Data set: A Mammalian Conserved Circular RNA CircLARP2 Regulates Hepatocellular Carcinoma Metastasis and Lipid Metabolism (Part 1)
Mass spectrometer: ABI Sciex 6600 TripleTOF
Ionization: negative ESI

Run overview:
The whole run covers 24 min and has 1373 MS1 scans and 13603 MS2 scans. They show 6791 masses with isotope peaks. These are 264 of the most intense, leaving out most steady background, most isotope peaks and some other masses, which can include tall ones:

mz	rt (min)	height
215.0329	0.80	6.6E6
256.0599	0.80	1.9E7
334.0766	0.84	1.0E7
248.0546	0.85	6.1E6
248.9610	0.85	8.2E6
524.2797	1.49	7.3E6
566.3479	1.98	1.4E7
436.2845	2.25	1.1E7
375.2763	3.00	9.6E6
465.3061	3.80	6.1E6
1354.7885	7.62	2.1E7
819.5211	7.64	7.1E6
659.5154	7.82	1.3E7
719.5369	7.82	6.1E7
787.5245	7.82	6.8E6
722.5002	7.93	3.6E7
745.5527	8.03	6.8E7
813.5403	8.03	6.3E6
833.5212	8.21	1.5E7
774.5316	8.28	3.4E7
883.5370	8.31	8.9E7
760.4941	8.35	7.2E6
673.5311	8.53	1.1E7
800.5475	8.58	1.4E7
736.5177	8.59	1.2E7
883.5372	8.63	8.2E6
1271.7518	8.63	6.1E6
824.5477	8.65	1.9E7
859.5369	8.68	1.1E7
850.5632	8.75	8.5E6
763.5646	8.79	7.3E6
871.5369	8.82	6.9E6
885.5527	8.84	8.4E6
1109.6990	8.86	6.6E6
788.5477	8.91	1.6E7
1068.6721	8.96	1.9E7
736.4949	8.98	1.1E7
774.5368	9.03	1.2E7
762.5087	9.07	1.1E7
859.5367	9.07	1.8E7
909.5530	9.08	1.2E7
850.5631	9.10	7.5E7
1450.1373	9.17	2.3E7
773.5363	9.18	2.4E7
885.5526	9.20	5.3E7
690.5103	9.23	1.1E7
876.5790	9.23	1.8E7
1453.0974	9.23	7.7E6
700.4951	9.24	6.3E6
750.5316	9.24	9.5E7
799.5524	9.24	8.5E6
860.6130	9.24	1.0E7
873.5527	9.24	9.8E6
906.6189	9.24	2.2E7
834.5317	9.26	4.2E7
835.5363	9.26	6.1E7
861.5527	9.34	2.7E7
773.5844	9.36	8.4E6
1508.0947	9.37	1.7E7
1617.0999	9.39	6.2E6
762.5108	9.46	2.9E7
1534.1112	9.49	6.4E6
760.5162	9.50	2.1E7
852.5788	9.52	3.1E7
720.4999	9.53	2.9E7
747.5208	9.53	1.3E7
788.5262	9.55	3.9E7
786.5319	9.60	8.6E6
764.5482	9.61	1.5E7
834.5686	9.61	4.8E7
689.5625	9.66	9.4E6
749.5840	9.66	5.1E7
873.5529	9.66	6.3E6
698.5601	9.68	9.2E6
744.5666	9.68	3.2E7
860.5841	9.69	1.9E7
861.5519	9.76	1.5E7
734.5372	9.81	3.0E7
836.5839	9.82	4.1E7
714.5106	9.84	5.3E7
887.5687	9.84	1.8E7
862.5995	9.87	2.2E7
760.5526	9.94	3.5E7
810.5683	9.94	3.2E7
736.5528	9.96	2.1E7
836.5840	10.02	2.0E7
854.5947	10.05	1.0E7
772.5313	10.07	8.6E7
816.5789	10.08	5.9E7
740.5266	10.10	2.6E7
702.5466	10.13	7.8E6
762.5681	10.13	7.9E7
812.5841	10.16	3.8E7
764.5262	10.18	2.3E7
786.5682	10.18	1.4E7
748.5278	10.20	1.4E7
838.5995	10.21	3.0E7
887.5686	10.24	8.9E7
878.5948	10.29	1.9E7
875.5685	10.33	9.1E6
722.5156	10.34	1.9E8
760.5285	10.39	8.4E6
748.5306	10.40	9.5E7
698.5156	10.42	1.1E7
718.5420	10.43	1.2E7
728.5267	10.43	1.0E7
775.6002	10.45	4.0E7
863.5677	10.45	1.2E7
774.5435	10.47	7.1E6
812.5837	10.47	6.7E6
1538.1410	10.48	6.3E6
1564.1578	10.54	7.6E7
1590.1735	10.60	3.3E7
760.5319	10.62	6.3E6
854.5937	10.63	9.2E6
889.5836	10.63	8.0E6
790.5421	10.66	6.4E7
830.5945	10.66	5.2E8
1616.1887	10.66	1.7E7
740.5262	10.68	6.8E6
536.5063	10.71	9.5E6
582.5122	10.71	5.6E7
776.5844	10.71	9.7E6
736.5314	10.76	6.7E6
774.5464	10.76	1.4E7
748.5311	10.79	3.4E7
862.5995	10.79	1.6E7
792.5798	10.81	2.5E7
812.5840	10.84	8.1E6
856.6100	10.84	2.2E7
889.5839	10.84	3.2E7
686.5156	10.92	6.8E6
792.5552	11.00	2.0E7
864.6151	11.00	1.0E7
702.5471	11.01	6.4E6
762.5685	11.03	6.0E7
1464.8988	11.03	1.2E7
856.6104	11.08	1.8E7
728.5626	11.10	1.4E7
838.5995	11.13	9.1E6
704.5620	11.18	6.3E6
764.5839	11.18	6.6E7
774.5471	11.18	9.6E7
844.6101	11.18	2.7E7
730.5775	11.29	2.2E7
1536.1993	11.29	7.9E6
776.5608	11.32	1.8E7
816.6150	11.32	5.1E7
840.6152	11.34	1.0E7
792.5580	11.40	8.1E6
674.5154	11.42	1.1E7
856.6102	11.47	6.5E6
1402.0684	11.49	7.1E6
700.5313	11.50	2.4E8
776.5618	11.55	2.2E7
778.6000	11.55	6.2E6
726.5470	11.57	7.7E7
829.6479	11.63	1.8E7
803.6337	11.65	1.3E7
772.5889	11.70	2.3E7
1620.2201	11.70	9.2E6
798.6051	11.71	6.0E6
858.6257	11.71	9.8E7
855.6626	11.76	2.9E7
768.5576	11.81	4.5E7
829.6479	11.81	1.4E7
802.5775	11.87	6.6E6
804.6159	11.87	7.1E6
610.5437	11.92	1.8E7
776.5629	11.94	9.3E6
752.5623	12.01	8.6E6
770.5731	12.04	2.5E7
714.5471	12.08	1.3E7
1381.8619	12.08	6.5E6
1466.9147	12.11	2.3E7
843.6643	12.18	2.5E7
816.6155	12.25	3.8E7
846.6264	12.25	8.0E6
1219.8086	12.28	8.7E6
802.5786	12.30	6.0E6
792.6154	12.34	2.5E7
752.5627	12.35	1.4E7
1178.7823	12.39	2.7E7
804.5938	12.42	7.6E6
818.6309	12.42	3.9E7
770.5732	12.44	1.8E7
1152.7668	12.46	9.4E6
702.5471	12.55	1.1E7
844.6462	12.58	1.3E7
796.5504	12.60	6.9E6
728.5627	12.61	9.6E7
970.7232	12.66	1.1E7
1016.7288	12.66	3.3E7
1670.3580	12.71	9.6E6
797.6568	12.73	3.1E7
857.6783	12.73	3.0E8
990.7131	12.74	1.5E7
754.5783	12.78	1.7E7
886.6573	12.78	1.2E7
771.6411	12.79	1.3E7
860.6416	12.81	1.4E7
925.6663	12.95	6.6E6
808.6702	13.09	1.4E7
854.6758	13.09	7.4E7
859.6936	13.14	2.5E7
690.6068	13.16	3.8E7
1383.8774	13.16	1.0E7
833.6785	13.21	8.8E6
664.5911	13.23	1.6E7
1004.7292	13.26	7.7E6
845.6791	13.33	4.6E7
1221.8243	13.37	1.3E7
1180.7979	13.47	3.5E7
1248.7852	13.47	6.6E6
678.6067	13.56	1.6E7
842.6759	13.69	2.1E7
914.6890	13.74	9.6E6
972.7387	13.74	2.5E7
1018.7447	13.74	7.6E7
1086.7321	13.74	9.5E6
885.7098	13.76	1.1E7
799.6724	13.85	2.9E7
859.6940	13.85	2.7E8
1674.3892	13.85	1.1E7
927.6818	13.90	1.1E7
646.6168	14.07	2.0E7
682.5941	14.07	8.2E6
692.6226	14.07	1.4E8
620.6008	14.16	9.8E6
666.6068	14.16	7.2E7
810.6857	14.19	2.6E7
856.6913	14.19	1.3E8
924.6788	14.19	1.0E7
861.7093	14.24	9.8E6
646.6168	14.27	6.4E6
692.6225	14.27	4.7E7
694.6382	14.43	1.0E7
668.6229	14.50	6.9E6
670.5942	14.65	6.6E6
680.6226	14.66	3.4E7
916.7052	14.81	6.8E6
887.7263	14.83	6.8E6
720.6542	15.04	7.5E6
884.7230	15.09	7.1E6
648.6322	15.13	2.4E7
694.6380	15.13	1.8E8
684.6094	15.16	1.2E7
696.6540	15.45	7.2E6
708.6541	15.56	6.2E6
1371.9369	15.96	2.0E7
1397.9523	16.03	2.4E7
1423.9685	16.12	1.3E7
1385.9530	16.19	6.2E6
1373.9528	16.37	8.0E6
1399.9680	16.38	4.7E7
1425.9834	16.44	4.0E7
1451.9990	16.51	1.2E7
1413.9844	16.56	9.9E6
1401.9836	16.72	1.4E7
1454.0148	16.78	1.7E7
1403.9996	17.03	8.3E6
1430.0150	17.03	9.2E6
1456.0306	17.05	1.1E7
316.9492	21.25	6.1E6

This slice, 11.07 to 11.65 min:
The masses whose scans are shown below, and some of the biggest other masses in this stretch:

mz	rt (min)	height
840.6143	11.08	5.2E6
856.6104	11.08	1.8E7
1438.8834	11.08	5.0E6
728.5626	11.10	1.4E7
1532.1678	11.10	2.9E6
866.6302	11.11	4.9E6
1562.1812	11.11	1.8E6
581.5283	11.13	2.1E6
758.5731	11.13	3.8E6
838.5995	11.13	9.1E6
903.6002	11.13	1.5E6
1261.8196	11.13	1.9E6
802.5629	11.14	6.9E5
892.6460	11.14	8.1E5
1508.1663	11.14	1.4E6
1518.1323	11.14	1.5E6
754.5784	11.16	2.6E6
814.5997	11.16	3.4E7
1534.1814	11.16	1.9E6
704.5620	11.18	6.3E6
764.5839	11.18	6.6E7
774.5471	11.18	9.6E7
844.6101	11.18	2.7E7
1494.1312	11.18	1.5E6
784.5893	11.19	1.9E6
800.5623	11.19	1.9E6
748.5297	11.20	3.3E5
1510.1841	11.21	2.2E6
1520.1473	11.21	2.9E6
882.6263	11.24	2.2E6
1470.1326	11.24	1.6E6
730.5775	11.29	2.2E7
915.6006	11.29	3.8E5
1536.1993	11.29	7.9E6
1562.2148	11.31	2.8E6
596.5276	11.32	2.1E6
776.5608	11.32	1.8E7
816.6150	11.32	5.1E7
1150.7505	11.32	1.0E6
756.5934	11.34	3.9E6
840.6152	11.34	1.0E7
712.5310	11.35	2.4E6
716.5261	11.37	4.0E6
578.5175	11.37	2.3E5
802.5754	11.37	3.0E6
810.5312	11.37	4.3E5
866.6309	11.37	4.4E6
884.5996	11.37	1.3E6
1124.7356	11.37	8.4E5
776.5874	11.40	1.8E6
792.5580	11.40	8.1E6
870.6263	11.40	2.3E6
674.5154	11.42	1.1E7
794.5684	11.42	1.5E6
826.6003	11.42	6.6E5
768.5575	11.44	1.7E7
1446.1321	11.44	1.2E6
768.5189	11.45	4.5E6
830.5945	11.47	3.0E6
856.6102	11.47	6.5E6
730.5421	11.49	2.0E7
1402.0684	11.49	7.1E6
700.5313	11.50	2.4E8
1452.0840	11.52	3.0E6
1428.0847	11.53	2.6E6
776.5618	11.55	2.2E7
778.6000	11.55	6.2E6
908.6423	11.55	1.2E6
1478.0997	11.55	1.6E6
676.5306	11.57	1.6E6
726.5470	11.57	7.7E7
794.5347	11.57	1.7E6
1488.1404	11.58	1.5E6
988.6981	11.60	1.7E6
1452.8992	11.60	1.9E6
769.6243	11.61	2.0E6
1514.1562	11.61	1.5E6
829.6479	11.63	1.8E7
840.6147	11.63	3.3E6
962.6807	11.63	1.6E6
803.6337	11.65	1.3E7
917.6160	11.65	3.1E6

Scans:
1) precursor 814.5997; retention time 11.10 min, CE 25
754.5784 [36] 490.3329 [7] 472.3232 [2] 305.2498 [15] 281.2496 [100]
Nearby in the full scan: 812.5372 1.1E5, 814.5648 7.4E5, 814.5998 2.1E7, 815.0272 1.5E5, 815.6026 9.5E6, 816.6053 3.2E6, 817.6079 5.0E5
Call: C45H85NO9P-; most likely C44H84NO7P as [M+HCOO]-. No structure assigned.
Annotated peaks: 754.5784: C43H81NO7P- (loss of C2H4O2) | 490.3329: C25H49NO6P- | 305.2498: C20H33O2- | 281.2496: C18H33O2-

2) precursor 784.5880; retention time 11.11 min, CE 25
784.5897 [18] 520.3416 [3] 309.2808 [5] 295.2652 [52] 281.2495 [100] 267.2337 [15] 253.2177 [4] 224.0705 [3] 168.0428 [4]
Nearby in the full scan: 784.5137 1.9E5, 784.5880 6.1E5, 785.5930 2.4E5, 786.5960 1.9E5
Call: C44H83NO8P-; most likely C44H84NO8P as [M-H]-. No structure assigned.
Annotated peaks: 784.5897: precursor | 309.2808: C20H37O2- | 295.2652: C19H35O2- | 281.2495: C18H33O2- | 267.2337: C17H31O2- | 253.2177: C16H29O2-

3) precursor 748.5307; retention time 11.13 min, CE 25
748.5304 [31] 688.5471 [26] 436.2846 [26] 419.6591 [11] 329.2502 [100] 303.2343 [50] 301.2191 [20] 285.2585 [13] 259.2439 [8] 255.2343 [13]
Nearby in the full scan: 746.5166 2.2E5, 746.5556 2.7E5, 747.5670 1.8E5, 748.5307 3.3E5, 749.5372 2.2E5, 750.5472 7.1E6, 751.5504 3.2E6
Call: C43H75NO7P-; most likely C43H76NO7P as [M-H]-. No structure assigned.
Annotated peaks: 748.5304: precursor | 436.2846: C21H43NO6P- | 329.2502: C22H33O2- | 303.2343: C20H31O2- | 301.2191: C20H29O2- | 259.2439: C19H31- | 255.2343: C16H31O2-

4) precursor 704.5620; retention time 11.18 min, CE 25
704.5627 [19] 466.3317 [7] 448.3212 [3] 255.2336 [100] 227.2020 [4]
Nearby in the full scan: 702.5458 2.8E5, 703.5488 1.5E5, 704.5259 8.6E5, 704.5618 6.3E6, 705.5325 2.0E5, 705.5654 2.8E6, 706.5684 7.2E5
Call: Composition C39H79NO7P-; not identified further.
Annotated peaks: 704.5627: precursor | 466.3317: C23H49NO6P- | 255.2336: C16H31O2-

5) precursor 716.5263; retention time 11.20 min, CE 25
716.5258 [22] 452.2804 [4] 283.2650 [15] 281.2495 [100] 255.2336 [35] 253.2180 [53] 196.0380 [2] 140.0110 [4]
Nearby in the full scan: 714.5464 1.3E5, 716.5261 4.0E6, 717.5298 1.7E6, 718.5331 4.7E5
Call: Fragments are those of a phosphatidylethanolamine. Mass fits PE 34:1, C39H76NO8P, as [M-H]-.
Annotated peaks: 716.5258: precursor | 452.2804: C21H43NO7P- | 283.2650: C18H35O2- | 281.2495: C18H33O2- | 255.2336: C16H31O2- | 253.2180: C16H29O2-

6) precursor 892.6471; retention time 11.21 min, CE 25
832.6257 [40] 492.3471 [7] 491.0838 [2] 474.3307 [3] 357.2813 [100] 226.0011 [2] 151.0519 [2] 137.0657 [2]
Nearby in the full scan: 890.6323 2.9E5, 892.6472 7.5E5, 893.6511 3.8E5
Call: C51H91NO9P-; most likely C50H90NO7P as [M+HCOO]-. No structure assigned.
Annotated peaks: 832.6257: C49H87NO7P- (loss of C2H4O2) | 492.3471: C25H51NO6P- | 357.2813: C24H37O2-

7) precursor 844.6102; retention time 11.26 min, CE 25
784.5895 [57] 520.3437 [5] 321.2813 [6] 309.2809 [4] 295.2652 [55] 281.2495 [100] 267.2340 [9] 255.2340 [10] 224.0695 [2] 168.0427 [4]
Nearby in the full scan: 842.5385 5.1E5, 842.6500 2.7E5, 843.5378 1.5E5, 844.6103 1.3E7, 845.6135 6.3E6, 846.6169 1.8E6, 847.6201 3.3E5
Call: phosphatidylcholine; PC 18:1_19:1; C45H86NO8P; [M+HCOO]-. Double-bond positions are not determined.
Annotated peaks: 784.5895: C44H83NO8P- (loss of C2H4O2) | 520.3437: C26H51NO7P- | 321.2813: C21H37O2- | 295.2652: C19H35O2- | 281.2495: C18H33O2- | 267.2340: C17H31O2- | 255.2340: C16H31O2-

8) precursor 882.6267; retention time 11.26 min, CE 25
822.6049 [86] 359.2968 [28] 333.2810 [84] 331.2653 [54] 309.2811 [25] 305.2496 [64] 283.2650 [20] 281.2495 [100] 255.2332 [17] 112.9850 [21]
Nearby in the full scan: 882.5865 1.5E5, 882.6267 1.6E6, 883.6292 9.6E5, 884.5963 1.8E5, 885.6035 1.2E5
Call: [M+HCOO]- of PC 18:1_22:3, C48H88NO8P (rule-based lipid annotation).
Annotated peaks: 822.6049: C47H85NO8P- (loss of C2H4O2) | 359.2968: C24H39O2- | 333.2810: C22H37O2- | 331.2653: C22H35O2- | 309.2811: C20H37O2- | 305.2496: C20H33O2- | 283.2650: C18H35O2- | 281.2495: C18H33O2- | 255.2332: C16H31O2-

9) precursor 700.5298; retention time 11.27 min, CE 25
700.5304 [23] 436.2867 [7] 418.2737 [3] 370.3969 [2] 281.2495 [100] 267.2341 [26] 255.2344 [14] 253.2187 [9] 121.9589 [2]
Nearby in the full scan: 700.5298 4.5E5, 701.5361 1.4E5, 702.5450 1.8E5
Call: C39H75NO7P-; most likely C39H76NO7P as [M-H]-. No structure assigned.
Annotated peaks: 700.5304: precursor | 281.2495: C18H33O2- | 267.2341: C17H31O2- | 255.2344: C16H31O2- | 253.2187: C16H29O2-

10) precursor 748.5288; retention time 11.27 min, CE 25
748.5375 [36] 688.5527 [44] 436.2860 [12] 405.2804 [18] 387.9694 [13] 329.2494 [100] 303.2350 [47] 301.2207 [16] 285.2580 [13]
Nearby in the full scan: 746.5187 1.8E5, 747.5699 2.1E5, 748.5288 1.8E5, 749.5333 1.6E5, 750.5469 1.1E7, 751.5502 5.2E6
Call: C43H75NO7P-; most likely C43H76NO7P as [M-H]-. No structure assigned. Likely class: Glycerophospholipids.
Annotated peaks: 748.5375: precursor | 405.2804: C28H37O2- | 329.2494: C22H33O2-

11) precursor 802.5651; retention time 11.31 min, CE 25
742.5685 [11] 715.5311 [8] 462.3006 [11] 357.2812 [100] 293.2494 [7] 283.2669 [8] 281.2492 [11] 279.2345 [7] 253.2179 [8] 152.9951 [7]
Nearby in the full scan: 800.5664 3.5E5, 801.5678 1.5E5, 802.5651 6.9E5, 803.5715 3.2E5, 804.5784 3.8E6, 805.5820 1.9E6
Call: C43H81NO10P-; most likely C43H82NO10P as [M-H]-. No structure assigned.
Annotated peaks: 715.5311: C40H76O8P- (loss of C3H5NO2) | 462.3006: C23H45NO6P- | 357.2812: C24H37O2- | 293.2494: C19H33O2- | 281.2492: C18H33O2- | 279.2345: C18H31O2- | 253.2179: C16H29O2-

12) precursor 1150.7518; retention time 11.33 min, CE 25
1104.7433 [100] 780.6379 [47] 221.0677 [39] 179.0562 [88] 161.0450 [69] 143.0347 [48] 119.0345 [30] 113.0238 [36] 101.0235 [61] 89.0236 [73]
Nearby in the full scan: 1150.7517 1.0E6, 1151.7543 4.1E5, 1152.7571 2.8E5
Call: Composition C59H108NO20-; not identified further. Likely class: Sphingolipids.
Annotated peaks: 1104.7433: C58H106NO18- (loss of CH2O2) | 780.6379: C46H86NO8- | 221.0677: C8H13O7- | 179.0562: C6H11O6- | 161.0450: C6H9O5- | 143.0347: C6H7O4- | 119.0345: C4H7O4- | 113.0238: C5H5O3-

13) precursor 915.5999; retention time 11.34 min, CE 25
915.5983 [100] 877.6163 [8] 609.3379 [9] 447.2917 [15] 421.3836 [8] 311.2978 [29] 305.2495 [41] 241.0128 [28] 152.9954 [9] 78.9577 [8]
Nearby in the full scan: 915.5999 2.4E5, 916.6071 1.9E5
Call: Lipid: PI 20:0_20:3 (C49H89O13P, [M-H]-).
Annotated peaks: 915.5983: precursor | 447.2917: C30H39O3- | 421.3836: C24H54O3P- | 305.2495: C20H33O2- | 241.0128: C6H10O8P- | 152.9954: C3H6O5P-

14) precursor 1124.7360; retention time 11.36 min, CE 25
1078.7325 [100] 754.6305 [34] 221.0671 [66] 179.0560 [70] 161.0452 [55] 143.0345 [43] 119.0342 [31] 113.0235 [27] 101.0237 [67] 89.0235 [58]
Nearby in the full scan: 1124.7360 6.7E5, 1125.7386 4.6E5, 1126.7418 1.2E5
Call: Composition C57H106NO20-; not identified further.

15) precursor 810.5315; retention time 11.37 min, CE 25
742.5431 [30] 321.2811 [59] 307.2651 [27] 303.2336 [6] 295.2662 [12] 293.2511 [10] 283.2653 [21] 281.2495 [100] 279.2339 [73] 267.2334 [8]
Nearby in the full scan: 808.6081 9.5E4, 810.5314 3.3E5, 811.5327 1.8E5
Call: C44H77NO10P-; most likely C43H76NO8P as [M+HCOO]-. No structure assigned.
Annotated peaks: 321.2811: C21H37O2- | 307.2651: C20H35O2- | 303.2336: C20H31O2- | 283.2653: C18H35O2- | 281.2495: C18H33O2- | 279.2339: C18H31O2- | 267.2334: C17H31O2-

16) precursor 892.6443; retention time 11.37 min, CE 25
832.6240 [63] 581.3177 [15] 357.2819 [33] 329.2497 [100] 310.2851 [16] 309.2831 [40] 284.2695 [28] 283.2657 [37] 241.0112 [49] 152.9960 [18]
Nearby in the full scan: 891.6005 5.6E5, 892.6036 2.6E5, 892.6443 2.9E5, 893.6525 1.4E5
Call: Best ion formula, uncertain: C51H91NO9P-.
Annotated peaks: 832.6240: C49H87NO7P- (loss of C2H4O2) | 357.2819: C24H37O2- | 329.2497: C22H33O2- | 283.2657: C18H35O2- | 152.9960: C3H6O5P-

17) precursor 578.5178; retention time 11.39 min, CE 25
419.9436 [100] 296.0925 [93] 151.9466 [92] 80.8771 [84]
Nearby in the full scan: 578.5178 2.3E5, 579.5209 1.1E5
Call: Likely inorganic or metal-containing ion.

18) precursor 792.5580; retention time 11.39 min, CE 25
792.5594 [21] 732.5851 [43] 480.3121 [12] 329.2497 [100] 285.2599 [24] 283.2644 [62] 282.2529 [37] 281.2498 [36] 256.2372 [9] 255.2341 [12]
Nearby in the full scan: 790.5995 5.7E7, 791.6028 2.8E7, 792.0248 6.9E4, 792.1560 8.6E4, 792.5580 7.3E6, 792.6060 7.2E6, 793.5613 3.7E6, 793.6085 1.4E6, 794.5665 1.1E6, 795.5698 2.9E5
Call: Lipid: PE 18:0_22:5 (C45H80NO8P, [M-H]-).
Annotated peaks: 792.5594: precursor | 480.3121: C23H47NO7P- | 329.2497: C22H33O2- | 285.2599: C21H33- | 283.2644: C18H35O2- | 281.2498: C18H33O2- | 255.2341: C16H31O2-

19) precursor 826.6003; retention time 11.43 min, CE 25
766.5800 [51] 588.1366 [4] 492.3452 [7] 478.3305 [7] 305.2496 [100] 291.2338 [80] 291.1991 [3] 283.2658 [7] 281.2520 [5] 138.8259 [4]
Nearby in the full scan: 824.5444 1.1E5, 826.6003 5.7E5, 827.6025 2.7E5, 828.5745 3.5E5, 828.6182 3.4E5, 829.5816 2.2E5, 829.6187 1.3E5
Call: Composition C46H85NO9P-; not identified further. Likely class: Glycerophospholipids.
Annotated peaks: 766.5800: C44H81NO7P- (loss of C2H4O2) | 478.3305: C24H49NO6P- | 305.2496: C20H33O2- | 291.2338: C19H31O2- | 283.2658: C18H35O2-

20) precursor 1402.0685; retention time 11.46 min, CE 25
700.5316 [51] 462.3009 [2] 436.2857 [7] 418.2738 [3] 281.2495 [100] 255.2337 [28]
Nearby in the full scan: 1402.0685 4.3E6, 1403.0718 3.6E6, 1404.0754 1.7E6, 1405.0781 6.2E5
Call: Comes out with scan 9, and together they fit one molecule, C39H76NO7P, as [M-H]- there and [2M-H]- here. That would make the ion C78H151N2O14P2-.
Annotated peaks: 281.2495: C18H33O2- | 255.2337: C16H31O2-

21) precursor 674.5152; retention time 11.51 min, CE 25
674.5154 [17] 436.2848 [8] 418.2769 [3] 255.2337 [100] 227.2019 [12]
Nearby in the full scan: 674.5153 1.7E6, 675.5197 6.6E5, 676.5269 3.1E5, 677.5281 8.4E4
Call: Composition C37H73NO7P-; not identified further.
Annotated peaks: 674.5154: precursor | 436.2848: C21H43NO6P- | 255.2337: C16H31O2- | 227.2019: C14H27O2-

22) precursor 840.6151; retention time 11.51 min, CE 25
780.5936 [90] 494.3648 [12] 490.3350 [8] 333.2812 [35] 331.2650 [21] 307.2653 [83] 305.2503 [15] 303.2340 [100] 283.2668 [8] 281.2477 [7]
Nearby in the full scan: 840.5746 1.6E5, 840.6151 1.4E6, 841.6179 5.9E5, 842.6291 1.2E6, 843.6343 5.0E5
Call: [M+HCOO]- of PC O-38:4, C46H86NO7P.
Annotated peaks: 780.5936: C45H83NO7P- (loss of C2H4O2) | 333.2812: C22H37O2- | 331.2650: C22H35O2- | 307.2653: C20H35O2- | 305.2503: C20H33O2- | 303.2340: C20H31O2-

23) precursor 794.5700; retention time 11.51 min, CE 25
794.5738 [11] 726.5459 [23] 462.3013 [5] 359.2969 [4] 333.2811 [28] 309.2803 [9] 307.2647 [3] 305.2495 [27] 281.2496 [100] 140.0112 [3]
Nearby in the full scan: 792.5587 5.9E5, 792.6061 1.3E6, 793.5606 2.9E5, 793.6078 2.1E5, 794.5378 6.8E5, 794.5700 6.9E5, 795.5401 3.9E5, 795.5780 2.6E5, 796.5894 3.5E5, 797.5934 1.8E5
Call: C45H81NO8P-; most likely C45H82NO8P as [M-H]-. No structure assigned. Likely class: Glycerophospholipids.
Annotated peaks: 794.5738: precursor | 726.5459: C41H77NO7P- (loss of C4H4O) | 462.3013: C23H45NO6P- | 333.2811: C22H37O2- | 309.2803: C20H37O2- | 305.2495: C20H33O2- | 281.2496: C18H33O2-

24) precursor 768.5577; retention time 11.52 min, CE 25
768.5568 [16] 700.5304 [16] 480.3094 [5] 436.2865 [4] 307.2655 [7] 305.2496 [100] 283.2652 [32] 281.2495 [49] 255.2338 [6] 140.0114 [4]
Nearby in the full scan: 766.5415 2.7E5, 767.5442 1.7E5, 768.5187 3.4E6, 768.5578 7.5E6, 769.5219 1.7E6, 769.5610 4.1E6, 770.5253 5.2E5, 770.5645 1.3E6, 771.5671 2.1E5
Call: The fragments point to phosphatidylethanolamine: PE 18:0_20:3, C43H80NO8P, [M-H]-.
Annotated peaks: 768.5568: precursor | 700.5304: C39H75NO7P- (loss of C4H4O) | 307.2655: C20H35O2- | 305.2496: C20H33O2- | 283.2652: C18H35O2- | 281.2495: C18H33O2- | 255.2338: C16H31O2-

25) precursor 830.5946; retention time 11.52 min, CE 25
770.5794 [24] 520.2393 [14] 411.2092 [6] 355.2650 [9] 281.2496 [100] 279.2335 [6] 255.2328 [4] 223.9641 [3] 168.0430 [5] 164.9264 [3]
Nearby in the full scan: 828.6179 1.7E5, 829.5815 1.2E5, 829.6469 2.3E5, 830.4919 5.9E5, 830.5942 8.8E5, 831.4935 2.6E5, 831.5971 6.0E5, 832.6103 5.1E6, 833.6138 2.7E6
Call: C45H85NO10P-; most likely C44H84NO8P as [M+HCOO]-. No structure assigned.
Annotated peaks: 355.2650: C24H35O2- | 281.2496: C18H33O2- | 279.2335: C18H31O2- | 255.2328: C16H31O2- | 168.0430: C4H11NO4P-

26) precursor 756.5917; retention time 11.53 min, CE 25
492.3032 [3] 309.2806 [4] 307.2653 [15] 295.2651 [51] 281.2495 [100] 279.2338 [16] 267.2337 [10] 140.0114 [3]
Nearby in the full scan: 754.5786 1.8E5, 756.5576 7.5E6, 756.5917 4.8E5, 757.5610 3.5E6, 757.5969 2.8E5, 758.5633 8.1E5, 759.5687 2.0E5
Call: C43H83NO7P-; most likely C43H84NO7P as [M-H]-. No structure assigned.
Annotated peaks: 307.2653: C20H35O2- | 295.2651: C19H35O2- | 281.2495: C18H33O2- | 279.2338: C18H31O2- | 267.2337: C17H31O2-

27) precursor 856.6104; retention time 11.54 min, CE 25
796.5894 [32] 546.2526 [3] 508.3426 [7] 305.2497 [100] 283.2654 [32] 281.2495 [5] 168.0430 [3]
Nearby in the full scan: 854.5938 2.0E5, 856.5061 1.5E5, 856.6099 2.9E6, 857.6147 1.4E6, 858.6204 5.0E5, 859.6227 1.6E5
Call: [M+HCOO]- of PC 18:0_20:3, C46H86NO8P (rule-based lipid annotation). Double-bond positions are not determined.
Annotated peaks: 796.5894: C45H83NO8P- (loss of C2H4O2) | 508.3426: C25H51NO7P- | 305.2497: C20H33O2- | 283.2654: C18H35O2- | 281.2495: C18H33O2-

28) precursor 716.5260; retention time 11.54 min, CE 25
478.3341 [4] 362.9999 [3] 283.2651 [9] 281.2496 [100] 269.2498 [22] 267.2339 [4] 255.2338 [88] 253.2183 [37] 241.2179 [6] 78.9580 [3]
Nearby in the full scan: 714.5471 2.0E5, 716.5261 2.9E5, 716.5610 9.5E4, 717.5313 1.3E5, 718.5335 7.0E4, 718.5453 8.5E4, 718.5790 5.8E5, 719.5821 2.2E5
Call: Level 3: PE 16:0_18:1 | C39H76NO8P | [M-H]-. Chain lengths come from the fragments; sn-positions and double-bond positions are open.
Annotated peaks: 283.2651: C18H35O2- | 281.2496: C18H33O2- | 269.2498: C17H33O2- | 267.2339: C17H31O2- | 255.2338: C16H31O2- | 253.2183: C16H29O2- | 241.2179: C15H29O2-

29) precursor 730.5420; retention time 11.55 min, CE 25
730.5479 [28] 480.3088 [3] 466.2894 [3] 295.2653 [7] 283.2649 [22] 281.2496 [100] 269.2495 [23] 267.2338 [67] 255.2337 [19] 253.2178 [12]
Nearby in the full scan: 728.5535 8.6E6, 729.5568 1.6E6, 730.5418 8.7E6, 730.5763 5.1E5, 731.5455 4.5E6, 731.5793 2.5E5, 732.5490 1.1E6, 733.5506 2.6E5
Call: Lipid: PE 35:1 (C40H78NO8P, [M-H]-). Only the total of carbons and double bonds is known.
Annotated peaks: 730.5479: precursor | 295.2653: C19H35O2- | 283.2649: C18H35O2- | 281.2496: C18H33O2- | 269.2495: C17H33O2- | 267.2338: C17H31O2- | 255.2337: C16H31O2- | 253.2178: C16H29O2-

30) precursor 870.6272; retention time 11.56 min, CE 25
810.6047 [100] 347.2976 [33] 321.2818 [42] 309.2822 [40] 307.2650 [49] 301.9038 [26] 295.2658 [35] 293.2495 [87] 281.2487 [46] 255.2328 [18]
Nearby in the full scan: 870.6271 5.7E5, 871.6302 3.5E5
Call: PC 39:3, C47H88NO8P, [M+HCOO]-; phosphatidylcholine by its class-specific fragments.
Annotated peaks: 810.6047: C46H85NO8P- (loss of C2H4O2) | 307.2650: C20H35O2- | 295.2658: C19H35O2- | 293.2495: C19H33O2- | 281.2487: C18H33O2- | 255.2328: C16H31O2-

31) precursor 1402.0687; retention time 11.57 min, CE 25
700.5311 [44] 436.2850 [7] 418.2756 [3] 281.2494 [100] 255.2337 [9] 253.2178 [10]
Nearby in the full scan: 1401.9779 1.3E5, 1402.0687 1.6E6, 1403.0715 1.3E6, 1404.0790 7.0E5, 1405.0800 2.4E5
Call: This mass peaks at the same time as that of scan 9, and the two masses fit one molecule, C39H76NO7P, as [M-H]- there and [2M-H]- here. That would make the ion C78H151N2O14P2-.
Annotated peaks: 436.2850: C21H43NO6P- | 281.2494: C18H33O2- | 255.2337: C16H31O2- | 253.2178: C16H29O2-

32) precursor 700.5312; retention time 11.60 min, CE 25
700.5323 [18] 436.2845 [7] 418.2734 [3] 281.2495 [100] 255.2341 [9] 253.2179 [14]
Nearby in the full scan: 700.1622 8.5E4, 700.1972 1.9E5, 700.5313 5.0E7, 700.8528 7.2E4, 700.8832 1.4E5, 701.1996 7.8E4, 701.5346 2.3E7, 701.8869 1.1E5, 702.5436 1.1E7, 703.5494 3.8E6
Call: Composition C39H75NO7P-; not identified further.
Annotated peaks: 700.5323: precursor | 436.2845: C21H43NO6P- | 281.2495: C18H33O2- | 255.2341: C16H31O2- | 253.2179: C16H29O2-

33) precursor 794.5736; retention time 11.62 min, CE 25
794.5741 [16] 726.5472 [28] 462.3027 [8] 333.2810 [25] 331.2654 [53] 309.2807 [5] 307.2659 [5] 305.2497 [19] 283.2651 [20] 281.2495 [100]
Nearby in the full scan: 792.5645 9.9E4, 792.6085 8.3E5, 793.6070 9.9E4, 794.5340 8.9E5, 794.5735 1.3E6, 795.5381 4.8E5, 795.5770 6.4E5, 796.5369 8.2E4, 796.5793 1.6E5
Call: Level 3: PE 40:4 | C45H82NO8P | [M-H]-. Sum composition; the individual chains are not resolved.
Annotated peaks: 794.5741: precursor | 726.5472: C41H77NO7P- (loss of C4H4O) | 333.2810: C22H37O2- | 331.2654: C22H35O2- | 309.2807: C20H37O2- | 307.2659: C20H35O2- | 305.2497: C20H33O2- | 283.2651: C18H35O2- | 281.2495: C18H33O2-

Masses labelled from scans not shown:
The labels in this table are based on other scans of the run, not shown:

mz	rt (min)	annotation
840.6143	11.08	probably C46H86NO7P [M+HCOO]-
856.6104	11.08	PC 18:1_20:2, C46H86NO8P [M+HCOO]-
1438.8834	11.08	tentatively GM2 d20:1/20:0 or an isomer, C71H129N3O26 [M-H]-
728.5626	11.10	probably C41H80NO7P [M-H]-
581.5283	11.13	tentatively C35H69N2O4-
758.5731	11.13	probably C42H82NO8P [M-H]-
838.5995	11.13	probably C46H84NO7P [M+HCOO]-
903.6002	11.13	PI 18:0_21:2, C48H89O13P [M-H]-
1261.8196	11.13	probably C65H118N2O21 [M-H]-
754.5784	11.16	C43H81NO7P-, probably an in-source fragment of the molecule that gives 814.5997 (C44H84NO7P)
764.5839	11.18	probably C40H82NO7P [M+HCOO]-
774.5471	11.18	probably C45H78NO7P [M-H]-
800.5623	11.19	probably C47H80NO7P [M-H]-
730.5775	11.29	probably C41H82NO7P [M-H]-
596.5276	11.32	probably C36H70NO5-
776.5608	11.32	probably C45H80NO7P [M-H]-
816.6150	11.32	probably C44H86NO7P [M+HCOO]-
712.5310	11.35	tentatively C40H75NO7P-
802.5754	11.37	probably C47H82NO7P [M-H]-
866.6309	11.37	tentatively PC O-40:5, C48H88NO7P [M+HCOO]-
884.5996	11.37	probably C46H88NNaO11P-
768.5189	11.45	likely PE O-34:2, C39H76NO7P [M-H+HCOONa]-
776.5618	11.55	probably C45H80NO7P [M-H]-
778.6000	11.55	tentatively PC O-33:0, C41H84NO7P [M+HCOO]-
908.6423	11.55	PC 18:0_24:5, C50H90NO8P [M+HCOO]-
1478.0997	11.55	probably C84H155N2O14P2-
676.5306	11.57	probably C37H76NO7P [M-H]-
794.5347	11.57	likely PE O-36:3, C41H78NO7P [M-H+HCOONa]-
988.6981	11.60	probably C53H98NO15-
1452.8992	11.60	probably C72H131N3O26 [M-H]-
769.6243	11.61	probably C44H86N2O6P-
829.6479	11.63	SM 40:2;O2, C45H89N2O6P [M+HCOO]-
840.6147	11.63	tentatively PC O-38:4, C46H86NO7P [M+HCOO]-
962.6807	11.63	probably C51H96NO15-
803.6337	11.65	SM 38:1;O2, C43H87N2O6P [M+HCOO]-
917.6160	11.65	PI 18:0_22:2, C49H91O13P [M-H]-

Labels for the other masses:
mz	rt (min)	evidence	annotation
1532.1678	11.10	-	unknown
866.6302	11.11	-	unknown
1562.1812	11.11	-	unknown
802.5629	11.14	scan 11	probably C43H82NO10P [M-H]-
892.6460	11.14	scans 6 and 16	probably C50H90NO7P [M+HCOO]-
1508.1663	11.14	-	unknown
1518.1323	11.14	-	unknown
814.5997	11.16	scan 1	probably C44H84NO7P [M+HCOO]-
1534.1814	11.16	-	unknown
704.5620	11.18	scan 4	C39H79NO7P-
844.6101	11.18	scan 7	PC 18:1_19:1, C45H86NO8P [M+HCOO]-
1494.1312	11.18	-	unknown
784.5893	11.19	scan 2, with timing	C44H83NO8P-, probably an in-source fragment of the molecule that gives 844.6101 (PC 18:1_19:1)
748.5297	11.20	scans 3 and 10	probably C43H76NO7P [M-H]-
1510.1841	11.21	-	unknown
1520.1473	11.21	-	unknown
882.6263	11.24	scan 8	PC 18:1_22:3, C48H88NO8P [M+HCOO]-
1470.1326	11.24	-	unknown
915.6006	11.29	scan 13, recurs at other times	PI 20:0_20:3, C49H89O13P [M-H]- (perhaps background, or a peak's tail)
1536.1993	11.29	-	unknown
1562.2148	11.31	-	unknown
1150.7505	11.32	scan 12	C59H108NO20-
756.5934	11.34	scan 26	probably C43H84NO7P [M-H]-
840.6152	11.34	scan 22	PC O-38:4, C46H86NO7P [M+HCOO]-
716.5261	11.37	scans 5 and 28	PE 34:1, C39H76NO8P [M-H]-
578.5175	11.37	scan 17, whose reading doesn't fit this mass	unknown
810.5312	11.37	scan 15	probably C43H76NO8P [M+HCOO]-
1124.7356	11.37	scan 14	probably C57H106NO20-
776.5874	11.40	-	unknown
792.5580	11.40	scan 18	PE 18:0_22:5, C45H80NO8P [M-H]-
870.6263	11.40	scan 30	PC 39:3, C47H88NO8P [M+HCOO]-
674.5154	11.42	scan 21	C37H73NO7P-
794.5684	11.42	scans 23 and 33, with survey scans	probably an isotope peak of 792.5580, and not the ion that its scan alone suggests
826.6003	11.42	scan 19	C46H85NO9P-
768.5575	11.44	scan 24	PE 18:0_20:3, C43H80NO8P [M-H]-
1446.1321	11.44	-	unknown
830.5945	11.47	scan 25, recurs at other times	probably C44H84NO8P [M+HCOO]- (perhaps background, or a peak's tail)
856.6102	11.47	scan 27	PC 18:0_20:3, C46H86NO8P [M+HCOO]-
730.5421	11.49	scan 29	PE 35:1, C40H78NO8P [M-H]-
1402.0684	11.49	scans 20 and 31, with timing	probably [2M-H]- of the molecule that gives 768.5189 (likely PE O-34:2)
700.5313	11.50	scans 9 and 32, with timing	probably [M-H]- of the molecule that gives 768.5189 (likely PE O-34:2)
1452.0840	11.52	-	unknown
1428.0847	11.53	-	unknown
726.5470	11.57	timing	probably [M-H]- of the molecule that gives 794.5347 (likely PE O-36:3)
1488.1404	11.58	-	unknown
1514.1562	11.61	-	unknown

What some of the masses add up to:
- At 11.16 min, 2 masses probably come from one molecule, C44H84NO7P: 814.5997 [M+HCOO]- and 754.5784 fragment.
- At 11.18 min, 2 masses probably come from one molecule, PC 18:1_19:1 (C45H86NO8P): 844.6101 [M+HCOO]- and 784.5893 fragment.
- At 11.45 min, 3 masses probably come from one molecule, likely PE O-34:2 (C39H76NO7P): 768.5189 [M-H+HCOONa]-, 700.5313 [M-H]- and 1402.0684 [2M-H]-.
- At 11.57 min, 2 masses probably come from one molecule, likely PE O-36:3 (C41H78NO7P): 794.5347 [M-H+HCOONa]- and 726.5470 [M-H]-.